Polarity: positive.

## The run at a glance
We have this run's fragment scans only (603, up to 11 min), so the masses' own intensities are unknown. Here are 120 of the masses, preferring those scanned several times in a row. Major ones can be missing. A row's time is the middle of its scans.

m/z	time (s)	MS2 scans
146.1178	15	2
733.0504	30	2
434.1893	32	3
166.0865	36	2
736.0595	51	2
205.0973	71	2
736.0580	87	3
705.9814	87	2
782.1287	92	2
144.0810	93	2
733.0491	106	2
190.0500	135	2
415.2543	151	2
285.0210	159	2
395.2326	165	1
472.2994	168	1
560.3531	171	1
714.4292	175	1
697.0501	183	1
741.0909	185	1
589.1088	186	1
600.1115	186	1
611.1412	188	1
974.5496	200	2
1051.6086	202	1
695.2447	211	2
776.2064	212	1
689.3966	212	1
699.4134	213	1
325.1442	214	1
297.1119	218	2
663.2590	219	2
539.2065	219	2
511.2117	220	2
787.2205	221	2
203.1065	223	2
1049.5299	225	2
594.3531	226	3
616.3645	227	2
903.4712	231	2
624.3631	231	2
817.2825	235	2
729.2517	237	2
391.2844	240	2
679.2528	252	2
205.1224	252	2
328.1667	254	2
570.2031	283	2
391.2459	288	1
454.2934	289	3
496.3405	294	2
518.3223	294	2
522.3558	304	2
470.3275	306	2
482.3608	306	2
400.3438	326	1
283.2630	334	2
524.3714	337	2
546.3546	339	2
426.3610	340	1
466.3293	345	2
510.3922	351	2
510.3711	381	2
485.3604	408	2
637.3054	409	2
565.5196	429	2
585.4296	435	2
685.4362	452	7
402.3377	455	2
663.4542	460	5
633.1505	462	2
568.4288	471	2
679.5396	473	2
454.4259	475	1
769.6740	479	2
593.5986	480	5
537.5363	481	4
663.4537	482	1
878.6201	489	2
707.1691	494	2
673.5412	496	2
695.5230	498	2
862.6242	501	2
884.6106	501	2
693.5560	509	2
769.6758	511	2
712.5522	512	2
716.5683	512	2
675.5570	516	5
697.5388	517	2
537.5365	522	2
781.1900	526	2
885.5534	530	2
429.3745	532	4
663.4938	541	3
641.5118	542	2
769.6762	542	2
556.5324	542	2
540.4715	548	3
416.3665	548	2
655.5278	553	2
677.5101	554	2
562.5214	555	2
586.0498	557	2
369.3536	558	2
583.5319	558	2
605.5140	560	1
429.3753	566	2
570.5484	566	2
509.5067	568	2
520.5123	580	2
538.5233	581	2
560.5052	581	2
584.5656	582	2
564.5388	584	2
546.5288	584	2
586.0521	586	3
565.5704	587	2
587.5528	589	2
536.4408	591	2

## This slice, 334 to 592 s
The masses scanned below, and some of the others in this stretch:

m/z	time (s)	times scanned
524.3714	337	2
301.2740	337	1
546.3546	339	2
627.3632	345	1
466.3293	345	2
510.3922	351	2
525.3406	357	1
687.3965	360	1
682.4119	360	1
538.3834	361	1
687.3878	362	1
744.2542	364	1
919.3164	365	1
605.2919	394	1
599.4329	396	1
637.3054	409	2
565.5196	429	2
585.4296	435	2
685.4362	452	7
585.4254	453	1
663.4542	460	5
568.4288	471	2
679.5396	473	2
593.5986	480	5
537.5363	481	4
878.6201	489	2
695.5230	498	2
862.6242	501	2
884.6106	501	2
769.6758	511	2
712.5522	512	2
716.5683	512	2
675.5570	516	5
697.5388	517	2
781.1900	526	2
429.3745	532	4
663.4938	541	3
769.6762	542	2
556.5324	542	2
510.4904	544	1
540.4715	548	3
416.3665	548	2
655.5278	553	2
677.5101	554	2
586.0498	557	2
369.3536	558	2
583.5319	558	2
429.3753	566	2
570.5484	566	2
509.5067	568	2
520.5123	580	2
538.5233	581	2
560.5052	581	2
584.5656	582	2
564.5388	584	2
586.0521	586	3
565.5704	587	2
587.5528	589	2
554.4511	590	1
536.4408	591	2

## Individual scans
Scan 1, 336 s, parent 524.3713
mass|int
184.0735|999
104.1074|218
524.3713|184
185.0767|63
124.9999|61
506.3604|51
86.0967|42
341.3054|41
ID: LPC 18:0, C26H54NO7P, [M+H]+; lysophosphatidylcholine by its class-specific fragments.
Fragment ions:
524.3713 precursor
506.3604 C26H53NO6P+
341.3054 C21H41O3+
184.0735 C5H15NO4P+
124.9999 C2H6O4P+
104.1074 C5H14NO+
86.0967 C5H12N+

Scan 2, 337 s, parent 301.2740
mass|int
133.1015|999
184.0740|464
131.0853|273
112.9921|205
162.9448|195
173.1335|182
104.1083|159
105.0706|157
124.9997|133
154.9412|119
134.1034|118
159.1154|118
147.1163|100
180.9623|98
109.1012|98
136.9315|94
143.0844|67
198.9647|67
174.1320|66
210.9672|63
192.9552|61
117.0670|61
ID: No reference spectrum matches. Formula: undetermined.

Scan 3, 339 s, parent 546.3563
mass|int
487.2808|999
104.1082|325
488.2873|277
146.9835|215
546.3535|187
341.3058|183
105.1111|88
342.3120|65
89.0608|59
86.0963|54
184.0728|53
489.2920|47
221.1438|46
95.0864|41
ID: Comes out with scan 1, and the two masses fit one molecule, C26H54NO7P, as [M+H]+ there and [M+Na]+ here. A weak lead: LPC 18:0, C26H54NO7P, [M+Na]+. (p = 0.53).
Fragment ions:
546.3535 precursor
487.2808 C23H45NaO7P+
341.3058 C21H41O3+
146.9835 C4H4O4P+
104.1082 C5H14NO+
95.0864 C7H11+
86.0963 C5H12N+

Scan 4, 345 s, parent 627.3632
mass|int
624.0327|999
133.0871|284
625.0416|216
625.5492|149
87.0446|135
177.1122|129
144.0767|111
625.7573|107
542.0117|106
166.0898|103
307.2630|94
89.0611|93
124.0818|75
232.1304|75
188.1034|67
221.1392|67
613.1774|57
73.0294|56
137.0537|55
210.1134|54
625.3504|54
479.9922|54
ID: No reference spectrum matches. Formula: undetermined. By mass alone: 144.0767 C5H10N3O2+, 133.0871 C6H13O3+, 87.0446 C4H7O2+, 73.0294 C3H5O2+. Possible markers: 133.0871 (polyethylene glycol unit).

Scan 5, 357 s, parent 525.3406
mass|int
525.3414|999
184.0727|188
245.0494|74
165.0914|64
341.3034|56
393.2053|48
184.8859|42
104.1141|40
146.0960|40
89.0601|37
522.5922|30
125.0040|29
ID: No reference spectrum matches. Formula: undetermined. By mass alone: 146.0960 C10H12N+, 89.0601 C4H9O2+. Possible markers: 89.0601 (polyethylene glycol unit).

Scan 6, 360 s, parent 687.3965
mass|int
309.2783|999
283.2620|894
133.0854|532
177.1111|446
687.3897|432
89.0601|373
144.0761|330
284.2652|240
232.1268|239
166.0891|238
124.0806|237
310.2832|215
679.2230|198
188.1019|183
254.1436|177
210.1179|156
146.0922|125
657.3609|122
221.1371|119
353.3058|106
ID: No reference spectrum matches. Formula: undetermined. By mass alone: 146.0922 C5H12N3O2+, 144.0761 C5H10N3O2+, 89.0601 C4H9O2+. Possible markers: 89.0601 (polyethylene glycol unit).

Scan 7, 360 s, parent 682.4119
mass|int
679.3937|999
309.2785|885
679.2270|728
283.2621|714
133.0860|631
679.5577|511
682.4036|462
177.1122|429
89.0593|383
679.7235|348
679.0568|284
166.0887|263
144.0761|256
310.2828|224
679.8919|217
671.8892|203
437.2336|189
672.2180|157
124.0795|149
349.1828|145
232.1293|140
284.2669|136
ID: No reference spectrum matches. Formula: undetermined. By mass alone: 144.0761 C5H10N3O2+, 89.0593 C4H9O2+. Possible markers: 89.0593 (polyethylene glycol unit).

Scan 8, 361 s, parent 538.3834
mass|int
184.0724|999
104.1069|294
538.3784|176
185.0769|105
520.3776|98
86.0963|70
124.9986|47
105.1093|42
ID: A weak lead: LPC 19:0, C27H56NO7P, [M+H]+. (p = 0.56).
Fragment ions:
520.3776 C27H55NO6P+
104.1069 C5H14NO+
86.0963 C5H12N+

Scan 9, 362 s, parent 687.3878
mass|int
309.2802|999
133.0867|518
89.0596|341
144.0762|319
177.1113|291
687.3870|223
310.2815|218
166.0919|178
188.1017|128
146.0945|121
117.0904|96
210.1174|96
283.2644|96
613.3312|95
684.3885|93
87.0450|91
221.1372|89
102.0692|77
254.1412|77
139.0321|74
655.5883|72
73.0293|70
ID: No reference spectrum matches. Formula: undetermined. By mass alone: 144.0762 C5H10N3O2+, 133.0867 C6H13O3+, 89.0596 C4H9O2+, 87.0450 C4H7O2+, 73.0293 C3H5O2+. Possible markers: 133.0867 (polyethylene glycol unit), 89.0596 (polyethylene glycol unit).

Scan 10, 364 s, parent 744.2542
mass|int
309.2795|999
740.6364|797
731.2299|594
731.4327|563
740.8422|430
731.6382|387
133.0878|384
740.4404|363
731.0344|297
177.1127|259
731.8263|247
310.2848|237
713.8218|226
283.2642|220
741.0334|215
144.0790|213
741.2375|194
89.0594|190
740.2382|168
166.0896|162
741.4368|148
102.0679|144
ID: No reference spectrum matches. Formula: undetermined. By mass alone: 89.0594 C4H9O2+. Possible markers: 89.0594 (polyethylene glycol unit).

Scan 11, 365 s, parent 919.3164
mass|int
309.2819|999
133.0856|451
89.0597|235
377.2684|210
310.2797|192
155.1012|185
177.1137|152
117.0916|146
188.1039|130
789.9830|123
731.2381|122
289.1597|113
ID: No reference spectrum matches. Formula: undetermined. By mass alone: 117.0916 C6H13O2+, 89.0597 C4H9O2+. Possible markers: 89.0597 (polyethylene glycol unit).

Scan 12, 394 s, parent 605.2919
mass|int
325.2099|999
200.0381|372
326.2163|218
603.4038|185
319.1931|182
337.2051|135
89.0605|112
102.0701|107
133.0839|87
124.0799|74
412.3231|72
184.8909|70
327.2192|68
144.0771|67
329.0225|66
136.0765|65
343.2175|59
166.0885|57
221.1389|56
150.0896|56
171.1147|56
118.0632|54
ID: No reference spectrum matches. Formula: undetermined. By mass alone: 136.0765 C8H10NO+, 89.0605 C4H9O2+.

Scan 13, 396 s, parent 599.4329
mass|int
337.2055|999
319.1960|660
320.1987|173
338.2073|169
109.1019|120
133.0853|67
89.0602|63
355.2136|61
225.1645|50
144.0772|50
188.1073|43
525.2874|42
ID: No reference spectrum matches. Formula: undetermined. By mass alone: 109.1019 C8H13+, 89.0602 C4H9O2+.

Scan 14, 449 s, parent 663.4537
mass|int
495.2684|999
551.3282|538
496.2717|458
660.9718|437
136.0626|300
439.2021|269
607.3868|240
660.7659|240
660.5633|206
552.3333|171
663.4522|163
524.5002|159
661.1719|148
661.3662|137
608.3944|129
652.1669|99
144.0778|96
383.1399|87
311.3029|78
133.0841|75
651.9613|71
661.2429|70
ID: Tentatively Tris(2,4-di-tert-butylphenyl)phosphate, CC(C)(C)c1ccc(OP(=O)(Oc2ccc(C(C)(C)C)cc2C(C)(C)C)Oc2ccc(C(C)(C)C)cc2C(C)(C)C)c(C(C)(C)C)c1 (C42H63O4P, [M+H]+).

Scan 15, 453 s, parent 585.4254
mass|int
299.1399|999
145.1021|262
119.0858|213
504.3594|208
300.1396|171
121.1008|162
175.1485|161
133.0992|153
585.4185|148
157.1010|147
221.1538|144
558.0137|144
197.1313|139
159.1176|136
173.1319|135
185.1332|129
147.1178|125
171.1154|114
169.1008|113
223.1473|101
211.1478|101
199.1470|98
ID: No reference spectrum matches. Formula: undetermined. By mass alone: 173.1319 C13H17+, 169.1008 C13H13+, 159.1176 C12H15+, 157.1010 C12H13+, 147.1178 C11H15+, 145.1021 C11H13+, 121.1008 C9H13+, 119.0858 C9H11+.

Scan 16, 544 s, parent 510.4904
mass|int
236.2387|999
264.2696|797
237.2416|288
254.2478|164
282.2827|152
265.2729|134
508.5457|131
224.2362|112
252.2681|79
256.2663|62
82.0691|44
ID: A weak lead: Cer 32:1;O2, C32H63NO3, [M+H]+. (p = 0.60).
Fragment ions:
264.2696 C18H34N+
254.2478 C16H32NO+
252.2681 C17H34N+
236.2387 C16H30N+

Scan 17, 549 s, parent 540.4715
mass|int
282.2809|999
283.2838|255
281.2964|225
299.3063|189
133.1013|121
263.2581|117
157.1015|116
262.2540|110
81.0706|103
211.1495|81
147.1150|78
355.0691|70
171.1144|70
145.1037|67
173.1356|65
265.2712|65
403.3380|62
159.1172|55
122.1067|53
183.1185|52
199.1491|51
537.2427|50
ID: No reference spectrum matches. Formula: undetermined. By mass alone: 159.1172 C12H15+, 157.1015 C12H13+, 133.1013 C10H13+, 81.0706 C6H9+.

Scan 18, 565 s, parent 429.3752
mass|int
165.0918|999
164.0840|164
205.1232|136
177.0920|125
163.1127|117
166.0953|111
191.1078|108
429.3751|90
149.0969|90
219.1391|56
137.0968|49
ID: Likely formula C29H48O2 ([M+H]+, ion C29H49O2+). (p = 0.74). Likely class: Prenol lipids.
Fragment ions:
429.3751 precursor
219.1391 C14H19O2+
205.1232 C13H17O2+
191.1078 C12H15O2+
177.0920 C11H13O2+
165.0918 C10H13O2+
164.0840 C10H12O2+•
163.1127 C11H15O+
149.0969 C10H13O+
137.0968 C9H13O+

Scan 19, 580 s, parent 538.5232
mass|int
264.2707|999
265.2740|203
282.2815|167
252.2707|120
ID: Best ion formula, uncertain: C34H68NO3+. A better scan would help confirm this.

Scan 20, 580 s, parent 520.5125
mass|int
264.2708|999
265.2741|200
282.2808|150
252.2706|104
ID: Best ion formula, uncertain: C34H66NO2+. This ion alone may not settle the call.

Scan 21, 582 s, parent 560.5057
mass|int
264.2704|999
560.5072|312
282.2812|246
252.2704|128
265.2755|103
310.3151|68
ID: A weak lead: Cer 36:4;O2, C36H65NO3, [M+H]+. (p = 0.56).
Fragment ions:
560.5072 precursor
282.2812 C18H36NO+
264.2704 C18H34N+
252.2704 C17H34N+

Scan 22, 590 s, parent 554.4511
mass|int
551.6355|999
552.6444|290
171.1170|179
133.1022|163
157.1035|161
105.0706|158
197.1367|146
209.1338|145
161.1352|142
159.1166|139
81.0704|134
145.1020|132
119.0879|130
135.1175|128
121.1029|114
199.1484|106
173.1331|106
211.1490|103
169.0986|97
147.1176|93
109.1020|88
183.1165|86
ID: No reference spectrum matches. Formula: undetermined. By mass alone: 173.1331 C13H17+, 171.1170 C13H15+, 159.1166 C12H15+, 147.1176 C11H15+, 145.1020 C11H13+, 135.1175 C10H15+, 133.1022 C10H13+, 109.1020 C8H13+, 105.0706 C8H9+, 81.0704 C6H9+.

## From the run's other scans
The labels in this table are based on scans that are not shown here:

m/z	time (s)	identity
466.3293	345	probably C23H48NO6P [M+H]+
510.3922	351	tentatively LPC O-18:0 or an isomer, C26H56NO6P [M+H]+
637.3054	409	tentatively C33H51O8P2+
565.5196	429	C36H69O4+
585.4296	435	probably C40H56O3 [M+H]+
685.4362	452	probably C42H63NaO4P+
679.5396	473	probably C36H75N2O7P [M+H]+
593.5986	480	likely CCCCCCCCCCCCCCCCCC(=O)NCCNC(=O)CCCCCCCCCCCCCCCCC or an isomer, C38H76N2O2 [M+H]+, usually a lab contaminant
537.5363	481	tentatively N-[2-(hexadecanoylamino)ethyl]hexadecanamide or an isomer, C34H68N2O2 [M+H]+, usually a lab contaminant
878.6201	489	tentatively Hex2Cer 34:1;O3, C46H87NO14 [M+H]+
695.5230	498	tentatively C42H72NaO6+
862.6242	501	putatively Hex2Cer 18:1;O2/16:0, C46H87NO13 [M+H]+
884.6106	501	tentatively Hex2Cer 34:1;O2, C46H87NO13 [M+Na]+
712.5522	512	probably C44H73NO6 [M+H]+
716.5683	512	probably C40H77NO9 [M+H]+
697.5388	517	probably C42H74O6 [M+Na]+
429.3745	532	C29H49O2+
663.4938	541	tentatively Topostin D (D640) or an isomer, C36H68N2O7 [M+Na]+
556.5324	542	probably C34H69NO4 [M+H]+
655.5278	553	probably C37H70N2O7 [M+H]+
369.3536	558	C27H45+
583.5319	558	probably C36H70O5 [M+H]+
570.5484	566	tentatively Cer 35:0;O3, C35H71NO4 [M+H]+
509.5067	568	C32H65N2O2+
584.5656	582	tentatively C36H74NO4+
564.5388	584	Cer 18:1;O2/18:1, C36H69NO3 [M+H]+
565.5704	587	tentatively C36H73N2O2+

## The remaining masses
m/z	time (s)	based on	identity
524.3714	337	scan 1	LPC 18:0, C26H54NO7P [M+H]+
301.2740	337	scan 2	unknown
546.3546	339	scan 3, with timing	probably [M+Na]+ of the molecule that gives 524.3714 (LPC 18:0)
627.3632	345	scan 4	unknown
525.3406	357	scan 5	unknown
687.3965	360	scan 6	unknown
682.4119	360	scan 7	unknown
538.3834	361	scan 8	tentatively LPC 19:0, C27H56NO7P [M+H]+
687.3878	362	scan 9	unknown
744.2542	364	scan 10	unknown
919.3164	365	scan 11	unknown
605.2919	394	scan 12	unknown
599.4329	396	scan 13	unknown
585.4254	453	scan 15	unknown
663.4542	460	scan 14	tentatively Tris(2,4-di-tert-butylphenyl)phosphate, C42H63O4P [M+H]+, usually a lab contaminant
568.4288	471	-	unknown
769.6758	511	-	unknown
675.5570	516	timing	probably [M+H]+ of the molecule that gives 697.5388 (C42H74O6)
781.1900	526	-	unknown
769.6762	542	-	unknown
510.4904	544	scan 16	tentatively Cer 32:1;O2, C32H63NO3 [M+H]+
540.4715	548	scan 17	unknown
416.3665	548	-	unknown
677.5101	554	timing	probably [M+Na]+ of the molecule that gives 655.5278 (C37H70N2O7)
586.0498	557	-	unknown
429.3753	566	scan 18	probably C29H48O2 [M+H]+
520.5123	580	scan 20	tentatively C34H66NO2+
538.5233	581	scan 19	tentatively C34H68NO3+
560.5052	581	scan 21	tentatively Cer 36:4;O2, C36H65NO3 [M+H]+
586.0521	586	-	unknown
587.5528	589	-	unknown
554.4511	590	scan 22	unknown
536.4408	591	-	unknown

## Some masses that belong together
- At 337 s, 2 masses probably come from one molecule, LPC 18:0 (C26H54NO7P): 524.3714 [M+H]+ and 546.3546 [M+Na]+.
- At 517 s, 2 masses probably come from one molecule, C42H74O6: 697.5388 [M+Na]+ and 675.5570 [M+H]+.
- At 553 s, 2 masses probably come from one molecule, C37H70N2O7: 655.5278 [M+H]+ and 677.5101 [M+Na]+.